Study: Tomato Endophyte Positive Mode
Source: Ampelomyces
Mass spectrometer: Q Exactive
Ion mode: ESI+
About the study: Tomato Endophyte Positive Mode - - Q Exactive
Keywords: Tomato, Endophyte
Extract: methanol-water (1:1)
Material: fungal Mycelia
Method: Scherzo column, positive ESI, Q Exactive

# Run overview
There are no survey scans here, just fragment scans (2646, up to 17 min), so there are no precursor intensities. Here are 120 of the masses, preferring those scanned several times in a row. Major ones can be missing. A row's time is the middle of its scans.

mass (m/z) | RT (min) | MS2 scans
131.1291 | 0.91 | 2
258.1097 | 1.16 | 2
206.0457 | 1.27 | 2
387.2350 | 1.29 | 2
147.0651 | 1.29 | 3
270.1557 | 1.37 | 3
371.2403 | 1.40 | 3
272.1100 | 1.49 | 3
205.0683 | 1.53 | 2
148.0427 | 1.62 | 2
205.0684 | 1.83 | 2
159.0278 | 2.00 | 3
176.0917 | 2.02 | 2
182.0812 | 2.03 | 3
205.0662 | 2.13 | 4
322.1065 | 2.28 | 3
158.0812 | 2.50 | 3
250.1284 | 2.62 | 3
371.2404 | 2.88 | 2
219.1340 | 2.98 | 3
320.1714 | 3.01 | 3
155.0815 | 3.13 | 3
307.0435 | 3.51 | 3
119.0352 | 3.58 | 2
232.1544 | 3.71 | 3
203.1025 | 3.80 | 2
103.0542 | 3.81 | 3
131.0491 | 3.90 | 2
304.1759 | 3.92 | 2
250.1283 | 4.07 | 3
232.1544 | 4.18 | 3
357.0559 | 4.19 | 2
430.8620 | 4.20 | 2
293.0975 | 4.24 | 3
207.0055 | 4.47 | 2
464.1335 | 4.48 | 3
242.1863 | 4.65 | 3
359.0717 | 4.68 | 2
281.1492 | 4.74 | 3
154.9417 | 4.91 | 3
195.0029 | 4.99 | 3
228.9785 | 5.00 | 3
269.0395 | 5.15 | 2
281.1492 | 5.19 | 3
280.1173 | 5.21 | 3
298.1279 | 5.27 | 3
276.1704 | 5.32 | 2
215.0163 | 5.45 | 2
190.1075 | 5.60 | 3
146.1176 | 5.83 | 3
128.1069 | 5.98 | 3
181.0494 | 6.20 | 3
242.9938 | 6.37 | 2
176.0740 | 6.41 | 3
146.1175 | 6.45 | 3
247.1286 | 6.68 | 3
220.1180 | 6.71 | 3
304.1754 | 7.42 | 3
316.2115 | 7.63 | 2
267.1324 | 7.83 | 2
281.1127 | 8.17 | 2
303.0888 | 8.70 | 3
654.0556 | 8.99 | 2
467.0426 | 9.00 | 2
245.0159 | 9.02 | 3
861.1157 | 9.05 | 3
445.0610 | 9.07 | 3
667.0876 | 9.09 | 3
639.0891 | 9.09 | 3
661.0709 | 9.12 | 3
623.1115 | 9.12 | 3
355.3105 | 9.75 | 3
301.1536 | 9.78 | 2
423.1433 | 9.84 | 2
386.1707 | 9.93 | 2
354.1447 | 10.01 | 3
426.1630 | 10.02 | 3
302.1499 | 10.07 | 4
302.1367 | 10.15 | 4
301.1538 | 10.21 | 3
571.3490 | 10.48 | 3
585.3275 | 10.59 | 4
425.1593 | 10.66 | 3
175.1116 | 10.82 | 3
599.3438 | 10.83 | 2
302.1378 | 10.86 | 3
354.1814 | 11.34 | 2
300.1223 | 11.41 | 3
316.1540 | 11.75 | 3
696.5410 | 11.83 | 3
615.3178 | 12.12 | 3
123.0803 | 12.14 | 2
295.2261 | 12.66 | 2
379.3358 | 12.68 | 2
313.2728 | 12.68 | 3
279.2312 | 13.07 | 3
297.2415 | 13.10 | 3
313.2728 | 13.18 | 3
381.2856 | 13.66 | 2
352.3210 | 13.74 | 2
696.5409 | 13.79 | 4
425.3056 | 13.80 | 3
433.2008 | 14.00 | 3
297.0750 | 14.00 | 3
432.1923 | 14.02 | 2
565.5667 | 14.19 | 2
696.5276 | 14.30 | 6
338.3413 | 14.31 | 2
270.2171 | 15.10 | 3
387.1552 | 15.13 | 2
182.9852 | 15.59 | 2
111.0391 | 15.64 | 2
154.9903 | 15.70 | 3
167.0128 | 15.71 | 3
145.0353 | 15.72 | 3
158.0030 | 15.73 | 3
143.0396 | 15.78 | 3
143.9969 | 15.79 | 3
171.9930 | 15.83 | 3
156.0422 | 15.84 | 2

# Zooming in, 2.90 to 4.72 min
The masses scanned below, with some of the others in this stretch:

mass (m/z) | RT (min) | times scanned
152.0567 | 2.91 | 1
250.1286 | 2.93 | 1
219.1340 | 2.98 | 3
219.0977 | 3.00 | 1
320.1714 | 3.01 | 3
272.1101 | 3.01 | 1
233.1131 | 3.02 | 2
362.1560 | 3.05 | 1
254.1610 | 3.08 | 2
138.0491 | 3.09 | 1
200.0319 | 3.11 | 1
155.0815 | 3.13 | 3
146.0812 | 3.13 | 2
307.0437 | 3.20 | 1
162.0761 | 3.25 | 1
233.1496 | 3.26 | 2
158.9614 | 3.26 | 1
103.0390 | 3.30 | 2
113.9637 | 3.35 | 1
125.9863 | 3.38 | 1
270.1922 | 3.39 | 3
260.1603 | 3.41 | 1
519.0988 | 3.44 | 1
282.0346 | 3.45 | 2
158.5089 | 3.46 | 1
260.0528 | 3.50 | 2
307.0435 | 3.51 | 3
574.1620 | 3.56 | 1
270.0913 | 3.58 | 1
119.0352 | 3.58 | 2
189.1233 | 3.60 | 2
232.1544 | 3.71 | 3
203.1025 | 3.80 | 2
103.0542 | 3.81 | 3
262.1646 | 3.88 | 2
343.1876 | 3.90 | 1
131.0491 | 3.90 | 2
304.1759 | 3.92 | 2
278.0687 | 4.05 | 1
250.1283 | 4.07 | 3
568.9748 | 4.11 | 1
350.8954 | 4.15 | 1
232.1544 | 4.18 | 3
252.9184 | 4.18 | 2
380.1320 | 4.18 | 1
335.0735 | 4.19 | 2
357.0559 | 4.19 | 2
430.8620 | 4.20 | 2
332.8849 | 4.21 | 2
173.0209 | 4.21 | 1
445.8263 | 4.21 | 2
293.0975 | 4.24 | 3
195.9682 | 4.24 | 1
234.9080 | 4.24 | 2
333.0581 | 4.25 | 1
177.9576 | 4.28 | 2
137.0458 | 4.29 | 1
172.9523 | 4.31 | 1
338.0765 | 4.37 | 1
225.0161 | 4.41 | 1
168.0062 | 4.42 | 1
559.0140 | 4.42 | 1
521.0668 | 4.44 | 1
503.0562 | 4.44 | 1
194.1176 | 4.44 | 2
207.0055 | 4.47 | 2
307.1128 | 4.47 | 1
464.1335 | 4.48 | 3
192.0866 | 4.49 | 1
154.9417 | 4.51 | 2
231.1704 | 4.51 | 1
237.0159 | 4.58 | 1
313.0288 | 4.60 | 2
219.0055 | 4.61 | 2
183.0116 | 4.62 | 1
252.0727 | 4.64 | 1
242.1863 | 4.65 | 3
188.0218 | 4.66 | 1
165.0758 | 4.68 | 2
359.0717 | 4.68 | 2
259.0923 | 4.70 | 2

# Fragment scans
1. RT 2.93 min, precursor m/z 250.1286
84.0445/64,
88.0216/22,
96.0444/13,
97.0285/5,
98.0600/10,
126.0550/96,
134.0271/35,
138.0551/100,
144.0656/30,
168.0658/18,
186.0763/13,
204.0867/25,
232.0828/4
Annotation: Tentatively CCOC1OC(CO)C(O)C(O)C1NC(C)=O or a related isomer (C10H19NO6, [M+H]+). Likely class: Organooxygen compounds.
Fragment ions: m/z 84.0445 C4H6NO+; m/z 96.0444 C5H6NO+; m/z 97.0285 C5H5O2+; m/z 98.0600 C5H8NO+; m/z 126.0550 C6H8NO2+; m/z 138.0551 C7H8NO2+; m/z 144.0656 C6H10NO3+; m/z 168.0658 C8H10NO3+; m/z 186.0763 C8H12NO4+; m/z 204.0867 C8H14NO5+ loss of C2H6O
Chance of each structure for C10H19NO6 [M+H]+: CCOC1OC(CO)C(O)C(O)C1NC(C)=O, p=48%; none of these, p=52%

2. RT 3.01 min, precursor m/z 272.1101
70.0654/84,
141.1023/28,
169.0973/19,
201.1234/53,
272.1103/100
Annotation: Comes out with scan 1, and together they fit one molecule, C10H19NO6, as [M+H]+ there and [M+Na]+ here. The ion is then C10H19NNaO6+.

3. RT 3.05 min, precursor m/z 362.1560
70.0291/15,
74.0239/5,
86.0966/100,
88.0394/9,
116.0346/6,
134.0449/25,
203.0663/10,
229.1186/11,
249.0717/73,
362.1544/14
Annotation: Tentatively Ile-Asp-Asp, CCC(C)C(N)C(=O)NC(CC(=O)O)C(=O)NC(CC(=O)O)C(=O)O or a related isomer (C14H23N3O8, [M+H]+).
Fragment ions: m/z 70.0291 C3H4NO+; m/z 74.0239 C2H4NO2+; m/z 86.0966 C5H12N+; m/z 88.0394 C3H6NO2+; m/z 116.0346 C4H6NO3+; m/z 134.0449 C4H8NO4+; m/z 203.0663 C7H11N2O5+; m/z 229.1186 C10H17N2O4+; m/z 249.0717 C8H13N2O7+; m/z 362.1544 C14H24N3O8+ (precursor)
Chance of each structure for C14H23N3O8 [M+H]+: Ile-Asp-Asp, CCC(C)C(N)C(=O)NC(CC(=O)O)C(=O)NC(CC(=O)O)C(=O)O, p=4%; CC(C)CC(N)C(=O)NC(CC(=O)NC(CC(=O)O)C(=O)O)C(=O)O (in silico), p=4%; Leu-Asp-Asp, CC(C)CC(N)C(=O)NC(CC(=O)O)C(=O)NC(CC(=O)O)C(=O)O, p=3%; none of these, p=89%

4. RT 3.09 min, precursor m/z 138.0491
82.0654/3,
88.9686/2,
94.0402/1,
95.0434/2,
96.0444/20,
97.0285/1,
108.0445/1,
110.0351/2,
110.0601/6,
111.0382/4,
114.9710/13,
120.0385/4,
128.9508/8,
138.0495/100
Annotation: Best ion formula, uncertain: C5H5N4O+. What was isolated is the M+1 isotope of that ion.

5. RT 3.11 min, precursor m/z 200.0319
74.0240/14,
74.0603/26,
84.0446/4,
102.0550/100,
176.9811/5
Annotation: [M+H]+ of C4H10NO6P, probably o-phosphohomoserine, NC(CCOP(=O)(O)O)C(=O)O. Likely class: Carboxylic acids and derivatives.
Fragment ions: m/z 74.0240 C2H4NO2+; m/z 74.0603 C3H8NO+; m/z 84.0446 C4H6NO+; m/z 102.0550 C4H8NO2+ loss of H3PO4
Chance of each structure for C4H10NO6P [M+H]+: o-phosphohomoserine, NC(CCOP(=O)(O)O)C(=O)O, p=74%; phosphono (2S)-2-amino-4-hydroxybutanoate, NC(CCO)C(=O)OP(=O)(O)O, p=4%; none of these, p=22%

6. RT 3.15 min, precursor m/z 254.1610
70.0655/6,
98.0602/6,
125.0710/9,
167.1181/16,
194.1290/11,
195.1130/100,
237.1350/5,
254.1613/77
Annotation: Tentatively Verpacamide A, NC(N)=NCCCC1NC(=O)C2CCCN2C1=O or a related isomer (C11H19N5O2, [M+H]+). Likely class: Carboxylic acids and derivatives.
Fragment ions: m/z 70.0655 C4H8N+; m/z 98.0602 C5H8NO+; m/z 125.0710 C6H9N2O+; m/z 167.1181 C9H15N2O+ loss of C2H5N3O; m/z 194.1290 C10H16N3O+ loss of CH4N2O; m/z 195.1130 C10H15N2O2+ loss of CH5N3; m/z 237.1350 C11H17N4O2+ loss of NH3; m/z 254.1613 C11H20N5O2+ (precursor)

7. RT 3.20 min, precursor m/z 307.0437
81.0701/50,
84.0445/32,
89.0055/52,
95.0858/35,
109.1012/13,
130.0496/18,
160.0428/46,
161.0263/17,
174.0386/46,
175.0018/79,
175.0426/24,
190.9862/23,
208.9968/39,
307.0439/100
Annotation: [M+K]+ of C10H12N4O5; best candidate, uncertain: Inosine, O=c1nc[nH]c2c1ncn2C1OC(CO)C(O)C1O. Another ion of the same compound would help confirm this.
Fragment ions: m/z 81.0701 C6H9+; m/z 84.0445 C4H6NO+; m/z 95.0858 C7H11+; m/z 130.0496 C5H8NO3+; m/z 174.0386 C4H6N4O4+•; m/z 175.0018 C5H4KN4O+; m/z 190.9862 C6H4KN2O3+; m/z 208.9968 C6H6KN2O4+ loss of C4H6N2O; m/z 307.0439 C10H12KN4O5+ (precursor)

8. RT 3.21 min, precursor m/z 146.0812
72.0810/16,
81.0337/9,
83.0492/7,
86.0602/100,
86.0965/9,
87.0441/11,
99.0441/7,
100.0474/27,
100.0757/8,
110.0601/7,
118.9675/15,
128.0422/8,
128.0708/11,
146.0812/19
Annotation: [M+H]+ of C6H11NO3; best candidate, uncertain: 4-acetamidobutanoate, CC(=O)NCCCC(=O)O.
Fragment ions: m/z 72.0810 C4H10N+ loss of C2H2O3; m/z 81.0337 C5H5O+; m/z 83.0492 C5H7O+ loss of CH5NO2; m/z 86.0602 C4H8NO+ loss of C2H4O2; m/z 87.0441 C4H7O2+ loss of C2H5NO; m/z 99.0441 C5H7O2+ loss of CH5NO; m/z 100.0757 C5H10NO+ loss of CH2O2; m/z 110.0601 C6H8NO+ loss of 2 H2O; m/z 128.0708 C6H10NO2+ loss of H2O; m/z 146.0812 C6H12NO3+ (precursor)
Chance of each structure for C6H11NO3 [M+H]+: 4-acetamidobutanoate, CC(=O)NCCCC(=O)O, p=56%; none of these, p=44%

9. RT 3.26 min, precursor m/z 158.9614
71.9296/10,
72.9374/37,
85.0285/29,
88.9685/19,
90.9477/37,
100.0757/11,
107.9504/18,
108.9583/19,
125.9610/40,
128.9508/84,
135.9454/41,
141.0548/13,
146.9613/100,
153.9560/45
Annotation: Reads as salt cluster ion.

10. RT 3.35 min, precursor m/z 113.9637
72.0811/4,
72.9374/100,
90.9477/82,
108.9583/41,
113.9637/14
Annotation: Likely iron adduct ion: FeC2H4NO+.

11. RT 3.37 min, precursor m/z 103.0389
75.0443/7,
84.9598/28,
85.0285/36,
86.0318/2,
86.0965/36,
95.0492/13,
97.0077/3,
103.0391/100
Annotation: Precursor loses H2O to 85.0285, CO to 75.0443. Low-mass fragments fit 85.0285 C4H5O2+, 75.0443 C3H7O2+. No confident formula. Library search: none.

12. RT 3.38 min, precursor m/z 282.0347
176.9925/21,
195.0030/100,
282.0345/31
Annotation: [M+Na]+ of C6H14NO8P; best candidate, uncertain: glycero-3-phosphoserine, NC(COP(=O)(O)OCC(O)CO)C(=O)O.
Fragment ions: m/z 176.9925 C3H7NaO5P+; m/z 195.0030 C3H9NaO6P+ loss of C3H5NO2; m/z 282.0345 C6H14NNaO8P+ (precursor)
Chance of each structure for C6H14NO8P [M+Na]+: glycero-3-phosphoserine, NC(COP(=O)(O)OCC(O)CO)C(=O)O, p=68%; NC(COP(=O)(O)OC(CO)CO)C(=O)O, p=7%; none of these, p=25%

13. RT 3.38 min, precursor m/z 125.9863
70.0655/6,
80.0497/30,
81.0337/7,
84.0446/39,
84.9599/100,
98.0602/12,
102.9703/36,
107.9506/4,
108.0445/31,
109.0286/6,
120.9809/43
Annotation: Likely calcium adduct ion: CaC3H4NO2+.

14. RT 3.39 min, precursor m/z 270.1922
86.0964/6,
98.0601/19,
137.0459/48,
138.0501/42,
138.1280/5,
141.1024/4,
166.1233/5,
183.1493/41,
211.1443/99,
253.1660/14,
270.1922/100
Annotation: Tentatively cyclo(L-Leu-Arg), CC(C)CC1NC(=O)C(CCCNC(=N)N)NC1=O or a related isomer (C12H23N5O2, [M+H]+). Likely class: Carboxylic acids and derivatives.
Fragment ions: m/z 86.0964 C5H12N+; m/z 98.0601 C5H8NO+; m/z 137.0459 C5H5N4O+; m/z 138.1280 C9H16N+; m/z 141.1024 C7H13N2O+; m/z 166.1233 C10H16NO+; m/z 183.1493 C10H19N2O+ loss of C2H5N3O; m/z 211.1443 C11H19N2O2+ loss of CH5N3; m/z 253.1660 C12H21N4O2+ loss of NH3; m/z 270.1922 C12H24N5O2+ (precursor)

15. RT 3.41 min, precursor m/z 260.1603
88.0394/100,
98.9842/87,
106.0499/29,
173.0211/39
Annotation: Best ion formula, uncertain: C11H22N3O4+.
Fragment ions: m/z 88.0394 C3H6NO2+; m/z 106.0499 C3H8NO3+

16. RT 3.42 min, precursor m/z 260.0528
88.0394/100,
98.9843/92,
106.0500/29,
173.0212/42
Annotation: Comes out with scan 12, and together they fit one molecule, C6H14NO8P, as [M+Na]+ there and [M+H]+ here. [M+H]+ of C6H14NO8P, probably glycero-3-phosphoserine, NC(COP(=O)(O)OCC(O)CO)C(=O)O. Likely class: Glycerophospholipids.
Fragment ions: m/z 88.0394 C3H6NO2+; m/z 98.9843 H4O4P+; m/z 106.0500 C3H8NO3+; m/z 173.0212 C3H10O6P+ loss of C3H5NO2
Chance of each structure for C6H14NO8P [M+H]+: glycero-3-phosphoserine, NC(COP(=O)(O)OCC(O)CO)C(=O)O, p=75%; NC(COP(=O)(O)OC(CO)CO)C(=O)O, p=5%; none of these, p=20%

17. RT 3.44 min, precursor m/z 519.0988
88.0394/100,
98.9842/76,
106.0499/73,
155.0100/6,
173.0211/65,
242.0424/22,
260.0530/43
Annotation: Elutes with scan 16, and together they fit one molecule, C6H14NO8P, as [M+H]+ there and [2M+H]+ here. [2M+H]+ of C6H14NO8P; best candidate, uncertain: glycero-3-phosphoserine, NC(COP(=O)(O)OCC(O)CO)C(=O)O. Likely class: Glycerophospholipids. Another ion of the same compound would help confirm this.
Fragment ions: m/z 88.0394 C3H6NO2+; m/z 98.9842 H4O4P+; m/z 106.0499 C3H8NO3+; m/z 155.0100 C3H8O5P+; m/z 173.0211 C3H10O6P+; m/z 242.0424 C6H13NO7P+; m/z 260.0530 C6H15NO8P+

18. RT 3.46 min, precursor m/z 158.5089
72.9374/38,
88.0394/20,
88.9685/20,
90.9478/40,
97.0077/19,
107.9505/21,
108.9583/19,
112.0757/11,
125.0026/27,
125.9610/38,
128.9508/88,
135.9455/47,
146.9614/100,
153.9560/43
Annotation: Reads as inorganic or metal-containing ion.

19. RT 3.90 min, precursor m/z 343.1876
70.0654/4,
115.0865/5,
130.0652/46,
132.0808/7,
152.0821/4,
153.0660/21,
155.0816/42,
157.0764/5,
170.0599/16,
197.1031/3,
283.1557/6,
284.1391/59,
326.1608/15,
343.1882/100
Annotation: Tentatively NC(N)=NCCCC1NC(=O)C(Cc2c[nH]c3ccccc23)NC1=O or a related isomer (C17H22N6O2, [M+H]+). Likely class: Indoles and derivatives.
Fragment ions: m/z 70.0654 C4H8N+; m/z 115.0865 C5H11N2O+; m/z 130.0652 C9H8N+; m/z 132.0808 C9H10N+; m/z 152.0821 C7H10N3O+; m/z 153.0660 C7H9N2O2+; m/z 155.0816 C7H11N2O2+; m/z 157.0764 C10H9N2+; m/z 170.0599 C11H8NO+; m/z 197.1031 C8H13N4O2+; m/z 283.1557 C16H19N4O+ loss of CH4N2O; m/z 284.1391 C16H18N3O2+ loss of CH5N3; m/z 326.1608 C17H20N5O2+ loss of NH3; m/z 343.1882 C17H23N6O2+ (precursor)
Chance of each structure for C17H22N6O2 [M+H]+: NC(N)=NCCCC1NC(=O)C(Cc2c[nH]c3ccccc23)NC1=O, p=34%; none of these, p=66%

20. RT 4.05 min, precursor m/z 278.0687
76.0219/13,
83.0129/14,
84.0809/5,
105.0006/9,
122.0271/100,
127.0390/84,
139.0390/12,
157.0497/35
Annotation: Formula candidates: C10H16NO6S+, score 0.84. The first would be C10H15NO6S as [M+H]+. Assuming C10H16NO6S+: assigned product ions: 157.0497 C7H9O4+, 139.0390 C7H7O3+, 127.0390 C6H7O3+, 122.0271 C3H8NO2S+, 105.0006 C3H5O2S+, 84.0809 C5H10N+, 83.0129 C4H3O2+, 76.0219 C2H6NS+. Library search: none.

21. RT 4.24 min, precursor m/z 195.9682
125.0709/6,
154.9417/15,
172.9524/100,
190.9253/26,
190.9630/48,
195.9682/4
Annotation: Reads as inorganic or metal-containing ion. A better scan would help confirm this.

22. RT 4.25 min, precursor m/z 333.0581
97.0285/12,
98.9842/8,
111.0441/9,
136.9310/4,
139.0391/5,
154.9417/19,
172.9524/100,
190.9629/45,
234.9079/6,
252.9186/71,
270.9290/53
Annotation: Low-mass fragments fit 111.0441 C6H7O2+, 97.0285 C5H5O2+. No confident formula. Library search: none.

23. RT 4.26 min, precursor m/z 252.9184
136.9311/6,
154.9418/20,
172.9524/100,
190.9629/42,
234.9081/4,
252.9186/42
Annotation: Reads as inorganic or metal-containing ion.

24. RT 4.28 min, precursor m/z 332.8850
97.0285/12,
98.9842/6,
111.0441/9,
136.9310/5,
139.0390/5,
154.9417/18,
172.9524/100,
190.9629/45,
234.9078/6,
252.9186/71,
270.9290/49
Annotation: Reads as inorganic or metal-containing ion.

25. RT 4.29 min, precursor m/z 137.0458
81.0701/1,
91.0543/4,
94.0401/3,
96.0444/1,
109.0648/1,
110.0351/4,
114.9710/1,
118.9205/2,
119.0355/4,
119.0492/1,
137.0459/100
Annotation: Likely Hypoxanthine, Oc1ncnc2nc[nH]c12 or a close isomer (C5H4N4O, [M+H]+).

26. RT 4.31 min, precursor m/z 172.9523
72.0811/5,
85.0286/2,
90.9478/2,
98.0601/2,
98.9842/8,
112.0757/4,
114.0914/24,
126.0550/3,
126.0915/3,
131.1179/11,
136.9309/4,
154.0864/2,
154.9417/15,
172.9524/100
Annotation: Likely iron adduct ion: FeC3H2N4Na+.

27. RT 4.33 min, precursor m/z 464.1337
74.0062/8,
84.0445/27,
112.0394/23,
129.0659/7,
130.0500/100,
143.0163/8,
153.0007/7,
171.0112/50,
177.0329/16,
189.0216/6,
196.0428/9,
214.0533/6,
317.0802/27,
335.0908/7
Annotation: C17H26N3O10S+; most likely C17H25N3O10S as [M+H]+. No structure assigned. Likely class: Carboxylic acids and derivatives.
Fragment ions: m/z 74.0062 C2H4NS+; m/z 84.0445 C4H6NO+; m/z 112.0394 C5H6NO2+; m/z 129.0659 C5H9N2O2+; m/z 130.0500 C5H8NO3+; m/z 143.0163 C6H7O2S+; m/z 153.0007 C7H5O2S+; m/z 171.0112 C7H7O3S+; m/z 189.0216 C7H9O4S+; m/z 196.0428 C9H10NO2S+; m/z 214.0533 C9H12NO3S+; m/z 317.0802 C12H17N2O6S+; m/z 335.0908 C12H19N2O7S+

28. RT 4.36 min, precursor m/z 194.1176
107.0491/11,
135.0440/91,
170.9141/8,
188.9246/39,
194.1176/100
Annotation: [M]+ of C11H16NO2; best candidate, uncertain: (4-carboxyphenyl)methyl-trimethylazanium, C[N+](C)(C)Cc1ccc(C(=O)O)cc1.
Fragment ions: m/z 107.0491 C7H7O+ loss of C4H9NO; m/z 135.0440 C8H7O2+ loss of C3H9N; m/z 194.1176 C11H16NO2+ (precursor)
Chance of each structure for C11H16NO2 [M]+: (4-carboxyphenyl)methyl-trimethylazanium, C[N+](C)(C)Cc1ccc(C(=O)O)cc1, p=53%; (3-carboxyphenyl)methyl-trimethylazanium, C[N+](C)(C)Cc1cccc(C(=O)O)c1, p=3%; none of these, p=44%

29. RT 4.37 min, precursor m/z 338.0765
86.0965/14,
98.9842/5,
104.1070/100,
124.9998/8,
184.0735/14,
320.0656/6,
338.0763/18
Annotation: Low-mass fragments fit 104.1070 C5H14NO+, 86.0965 C5H12N+. Formula candidates: C13H18NNaO6P+, score 0.37; C14H18ClNNaO5+, score 0.18; C10H22KNO7P+, score 0.11. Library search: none.

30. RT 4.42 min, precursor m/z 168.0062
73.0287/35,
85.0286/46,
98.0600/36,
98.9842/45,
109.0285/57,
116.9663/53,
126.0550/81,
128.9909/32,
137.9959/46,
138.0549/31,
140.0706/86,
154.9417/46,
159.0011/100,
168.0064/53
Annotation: Precursor loses CH2O to 137.9959. Low-mass fragments fit 85.0286 C4H5O2+, 73.0287 C3H5O2+. No confident formula. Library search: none.

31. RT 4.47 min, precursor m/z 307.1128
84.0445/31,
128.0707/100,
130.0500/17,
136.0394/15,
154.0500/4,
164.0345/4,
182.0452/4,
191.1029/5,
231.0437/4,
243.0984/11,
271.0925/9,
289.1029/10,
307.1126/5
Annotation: C11H19N2O8+; most likely C11H18N2O8 as [M+H]+. No structure assigned. Likely class: Carboxylic acids and derivatives.
Fragment ions: m/z 84.0445 C4H6NO+; m/z 128.0707 C6H10NO2+; m/z 130.0500 C5H8NO3+; m/z 136.0394 C7H6NO2+; m/z 154.0500 C7H8NO3+; m/z 164.0345 C8H6NO3+; m/z 182.0452 C8H8NO4+; m/z 191.1029 C7H15N2O4+; m/z 243.0984 C10H15N2O5+ loss of CH2O2 + H2O; m/z 271.0925 C11H15N2O6+ loss of 2 H2O; m/z 289.1029 C11H17N2O7+ loss of H2O; m/z 307.1126 C11H19N2O8+ (precursor)

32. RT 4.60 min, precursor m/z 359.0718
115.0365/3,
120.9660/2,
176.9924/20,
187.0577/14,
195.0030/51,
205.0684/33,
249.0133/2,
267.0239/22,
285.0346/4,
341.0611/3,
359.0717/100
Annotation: C9H21NaO11P+; most likely C9H21O11P as [M+Na]+. No structure assigned.
Fragment ions: m/z 115.0365 C3H8NaO3+; m/z 176.9924 C3H7NaO5P+; m/z 187.0577 C6H12NaO5+; m/z 195.0030 C3H9NaO6P+; m/z 205.0684 C6H14NaO6+; m/z 267.0239 C6H13NaO8P+ loss of C3H8O3; m/z 285.0346 C6H15NaO9P+ loss of C3H6O2; m/z 341.0611 C9H19NaO10P+ loss of H2O; m/z 359.0717 C9H21NaO11P+ (precursor)
Chance of each structure for C9H21O11P [M+Na]+: O=P(O)(OCC(O)CO)OCC(O)C(O)C(O)C(O)CO (in silico), p=19%; none of these, p=81%

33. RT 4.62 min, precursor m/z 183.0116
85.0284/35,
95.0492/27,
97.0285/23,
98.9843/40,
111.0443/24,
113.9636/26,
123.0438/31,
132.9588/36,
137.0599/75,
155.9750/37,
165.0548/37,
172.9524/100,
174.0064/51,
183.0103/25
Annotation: Low-mass fragments fit 111.0443 C6H7O2+, 97.0285 C5H5O2+, 95.0492 C6H7O+, 85.0284 C4H5O2+. No confident formula. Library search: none.

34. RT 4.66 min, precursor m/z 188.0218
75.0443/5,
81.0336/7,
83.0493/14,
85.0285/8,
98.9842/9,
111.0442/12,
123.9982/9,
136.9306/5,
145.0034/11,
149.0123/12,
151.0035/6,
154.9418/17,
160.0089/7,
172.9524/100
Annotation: Low-mass fragments fit 111.0442 C6H7O2+, 85.0285 C4H5O2+, 83.0493 C5H7O+, 81.0336 C5H5O+. No confident formula. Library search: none.

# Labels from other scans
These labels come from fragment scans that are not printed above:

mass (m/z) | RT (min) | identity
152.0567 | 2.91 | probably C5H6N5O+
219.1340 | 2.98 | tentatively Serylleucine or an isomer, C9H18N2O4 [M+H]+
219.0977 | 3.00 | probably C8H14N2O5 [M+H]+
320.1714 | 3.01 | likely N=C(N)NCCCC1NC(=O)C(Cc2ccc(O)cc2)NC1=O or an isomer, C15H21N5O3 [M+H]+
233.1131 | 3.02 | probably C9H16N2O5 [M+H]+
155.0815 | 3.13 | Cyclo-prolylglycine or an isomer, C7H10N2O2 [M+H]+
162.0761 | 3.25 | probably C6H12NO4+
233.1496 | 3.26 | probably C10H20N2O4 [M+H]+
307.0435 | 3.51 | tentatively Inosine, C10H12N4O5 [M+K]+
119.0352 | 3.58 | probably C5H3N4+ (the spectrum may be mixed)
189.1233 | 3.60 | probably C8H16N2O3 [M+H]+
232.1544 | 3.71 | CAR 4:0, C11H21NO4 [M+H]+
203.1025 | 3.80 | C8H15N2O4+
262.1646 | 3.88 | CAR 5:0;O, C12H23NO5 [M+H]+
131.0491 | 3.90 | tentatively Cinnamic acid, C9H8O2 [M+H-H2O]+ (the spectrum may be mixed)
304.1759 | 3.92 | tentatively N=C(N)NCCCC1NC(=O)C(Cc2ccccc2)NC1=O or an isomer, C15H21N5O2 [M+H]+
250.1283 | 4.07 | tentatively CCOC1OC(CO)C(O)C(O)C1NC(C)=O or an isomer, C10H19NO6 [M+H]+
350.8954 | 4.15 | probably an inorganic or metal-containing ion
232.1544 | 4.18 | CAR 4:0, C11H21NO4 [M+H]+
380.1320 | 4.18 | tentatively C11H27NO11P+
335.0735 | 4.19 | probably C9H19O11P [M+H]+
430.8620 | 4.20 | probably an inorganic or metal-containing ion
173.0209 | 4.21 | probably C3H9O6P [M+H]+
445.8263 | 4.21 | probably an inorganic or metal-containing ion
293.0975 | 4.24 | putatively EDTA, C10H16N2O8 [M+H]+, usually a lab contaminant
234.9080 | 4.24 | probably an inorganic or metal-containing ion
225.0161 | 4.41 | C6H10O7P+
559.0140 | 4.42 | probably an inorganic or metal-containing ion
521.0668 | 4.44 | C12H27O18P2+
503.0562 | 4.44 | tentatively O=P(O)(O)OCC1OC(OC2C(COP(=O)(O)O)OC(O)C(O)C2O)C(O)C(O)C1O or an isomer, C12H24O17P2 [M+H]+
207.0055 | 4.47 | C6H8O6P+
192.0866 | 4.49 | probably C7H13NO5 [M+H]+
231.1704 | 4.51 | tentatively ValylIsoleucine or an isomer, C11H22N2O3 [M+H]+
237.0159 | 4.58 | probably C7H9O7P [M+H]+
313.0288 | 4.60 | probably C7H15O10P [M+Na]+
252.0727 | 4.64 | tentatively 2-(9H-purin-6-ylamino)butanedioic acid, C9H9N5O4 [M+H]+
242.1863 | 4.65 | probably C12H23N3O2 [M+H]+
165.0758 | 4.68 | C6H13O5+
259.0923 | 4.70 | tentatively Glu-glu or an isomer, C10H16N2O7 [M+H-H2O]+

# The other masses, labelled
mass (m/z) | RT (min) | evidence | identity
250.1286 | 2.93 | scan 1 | tentatively CCOC1OC(CO)C(O)C(O)C1NC(C)=O or an isomer, C10H19NO6 [M+H]+
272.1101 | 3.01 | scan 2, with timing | probably [M+Na]+ of the molecule that gives 250.1286 (tentatively CCOC1OC(CO)C(O)C(O)C1NC(C)=O or an isomer)
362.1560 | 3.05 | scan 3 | tentatively Ile-Asp-Asp or an isomer, C14H23N3O8 [M+H]+
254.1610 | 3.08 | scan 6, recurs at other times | tentatively Verpacamide A or an isomer, C11H19N5O2 [M+H]+ (perhaps background, or a peak's tail)
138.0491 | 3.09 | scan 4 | perhaps an isotope peak of C5H5N4O+
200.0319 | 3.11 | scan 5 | likely o-phosphohomoserine, C4H10NO6P [M+H]+
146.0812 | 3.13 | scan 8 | tentatively 4-acetamidobutanoate, C6H11NO3 [M+H]+
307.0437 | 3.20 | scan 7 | tentatively Inosine, C10H12N4O5 [M+K]+
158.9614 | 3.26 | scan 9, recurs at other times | probably a salt cluster ion (perhaps background, or a peak's tail)
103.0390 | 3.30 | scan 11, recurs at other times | unassigned (perhaps background, or a peak's tail)
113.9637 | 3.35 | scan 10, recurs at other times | probably an iron adduct ion (perhaps background, or a peak's tail)
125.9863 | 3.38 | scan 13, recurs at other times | probably a calcium adduct ion (perhaps background, or a peak's tail)
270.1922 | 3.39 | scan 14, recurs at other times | tentatively cyclo(L-Leu-Arg) or an isomer, C12H23N5O2 [M+H]+ (perhaps background, or a peak's tail)
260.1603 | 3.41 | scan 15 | tentatively C11H22N3O4+
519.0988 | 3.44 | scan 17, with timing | probably [2M+H]+ of the molecule that gives 260.0528 (likely glycero-3-phosphoserine)
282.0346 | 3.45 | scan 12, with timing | probably [M+Na]+ of the molecule that gives 260.0528 (likely glycero-3-phosphoserine)
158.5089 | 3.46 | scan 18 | probably an inorganic or metal-containing ion
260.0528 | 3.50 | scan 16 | likely glycero-3-phosphoserine, C6H14NO8P [M+H]+
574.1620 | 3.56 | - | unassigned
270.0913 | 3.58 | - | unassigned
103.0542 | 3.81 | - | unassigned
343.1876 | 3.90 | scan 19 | tentatively NC(N)=NCCCC1NC(=O)C(Cc2c[nH]c3ccccc23)NC1=O or an isomer, C17H22N6O2 [M+H]+
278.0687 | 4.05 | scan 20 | unassigned
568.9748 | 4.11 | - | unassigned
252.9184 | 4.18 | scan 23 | probably an inorganic or metal-containing ion
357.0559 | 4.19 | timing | probably [M+Na]+ of the molecule that gives 335.0735 (C9H19O11P)
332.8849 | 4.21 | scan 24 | probably an inorganic or metal-containing ion
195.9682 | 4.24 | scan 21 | probably an inorganic or metal-containing ion
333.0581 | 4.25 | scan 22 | unassigned
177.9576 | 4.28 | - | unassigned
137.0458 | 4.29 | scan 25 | likely Hypoxanthine or an isomer, C5H4N4O [M+H]+
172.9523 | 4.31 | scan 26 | probably an iron adduct ion
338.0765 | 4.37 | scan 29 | unassigned
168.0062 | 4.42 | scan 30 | unassigned
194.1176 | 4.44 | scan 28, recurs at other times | tentatively (4-carboxyphenyl)methyl-trimethylazanium, C11H16NO2 [M]+, usually a lab contaminant (perhaps background, or a peak's tail)
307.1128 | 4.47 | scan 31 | probably C11H18N2O8 [M+H]+
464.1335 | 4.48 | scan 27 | probably C17H25N3O10S [M+H]+
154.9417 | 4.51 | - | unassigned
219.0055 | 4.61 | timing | probably [M+H-H2O]+ of the molecule that gives 237.0159 (C7H9O7P)
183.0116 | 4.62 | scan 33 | unassigned
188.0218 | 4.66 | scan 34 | unassigned
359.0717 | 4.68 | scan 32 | probably C9H21O11P [M+Na]+

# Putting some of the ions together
- At 2.93 min, 2 masses probably come from one molecule, tentatively CCOC1OC(CO)C(O)C(O)C1NC(C)=O or an isomer (C10H19NO6): 250.1286 [M+H]+ and 272.1101 [M+Na]+.
- At 3.50 min, 3 masses probably come from one molecule, likely glycero-3-phosphoserine (C6H14NO8P): 260.0528 [M+H]+, 282.0346 [M+Na]+ and 519.0988 [2M+H]+.
- At 4.19 min, 2 masses probably come from one molecule, C9H19O11P: 335.0735 [M+H]+ and 357.0559 [M+Na]+.
- At 4.58 min, 2 masses probably come from one molecule, C7H9O7P: 237.0159 [M+H]+ and 219.0055 [M+H-H2O]+.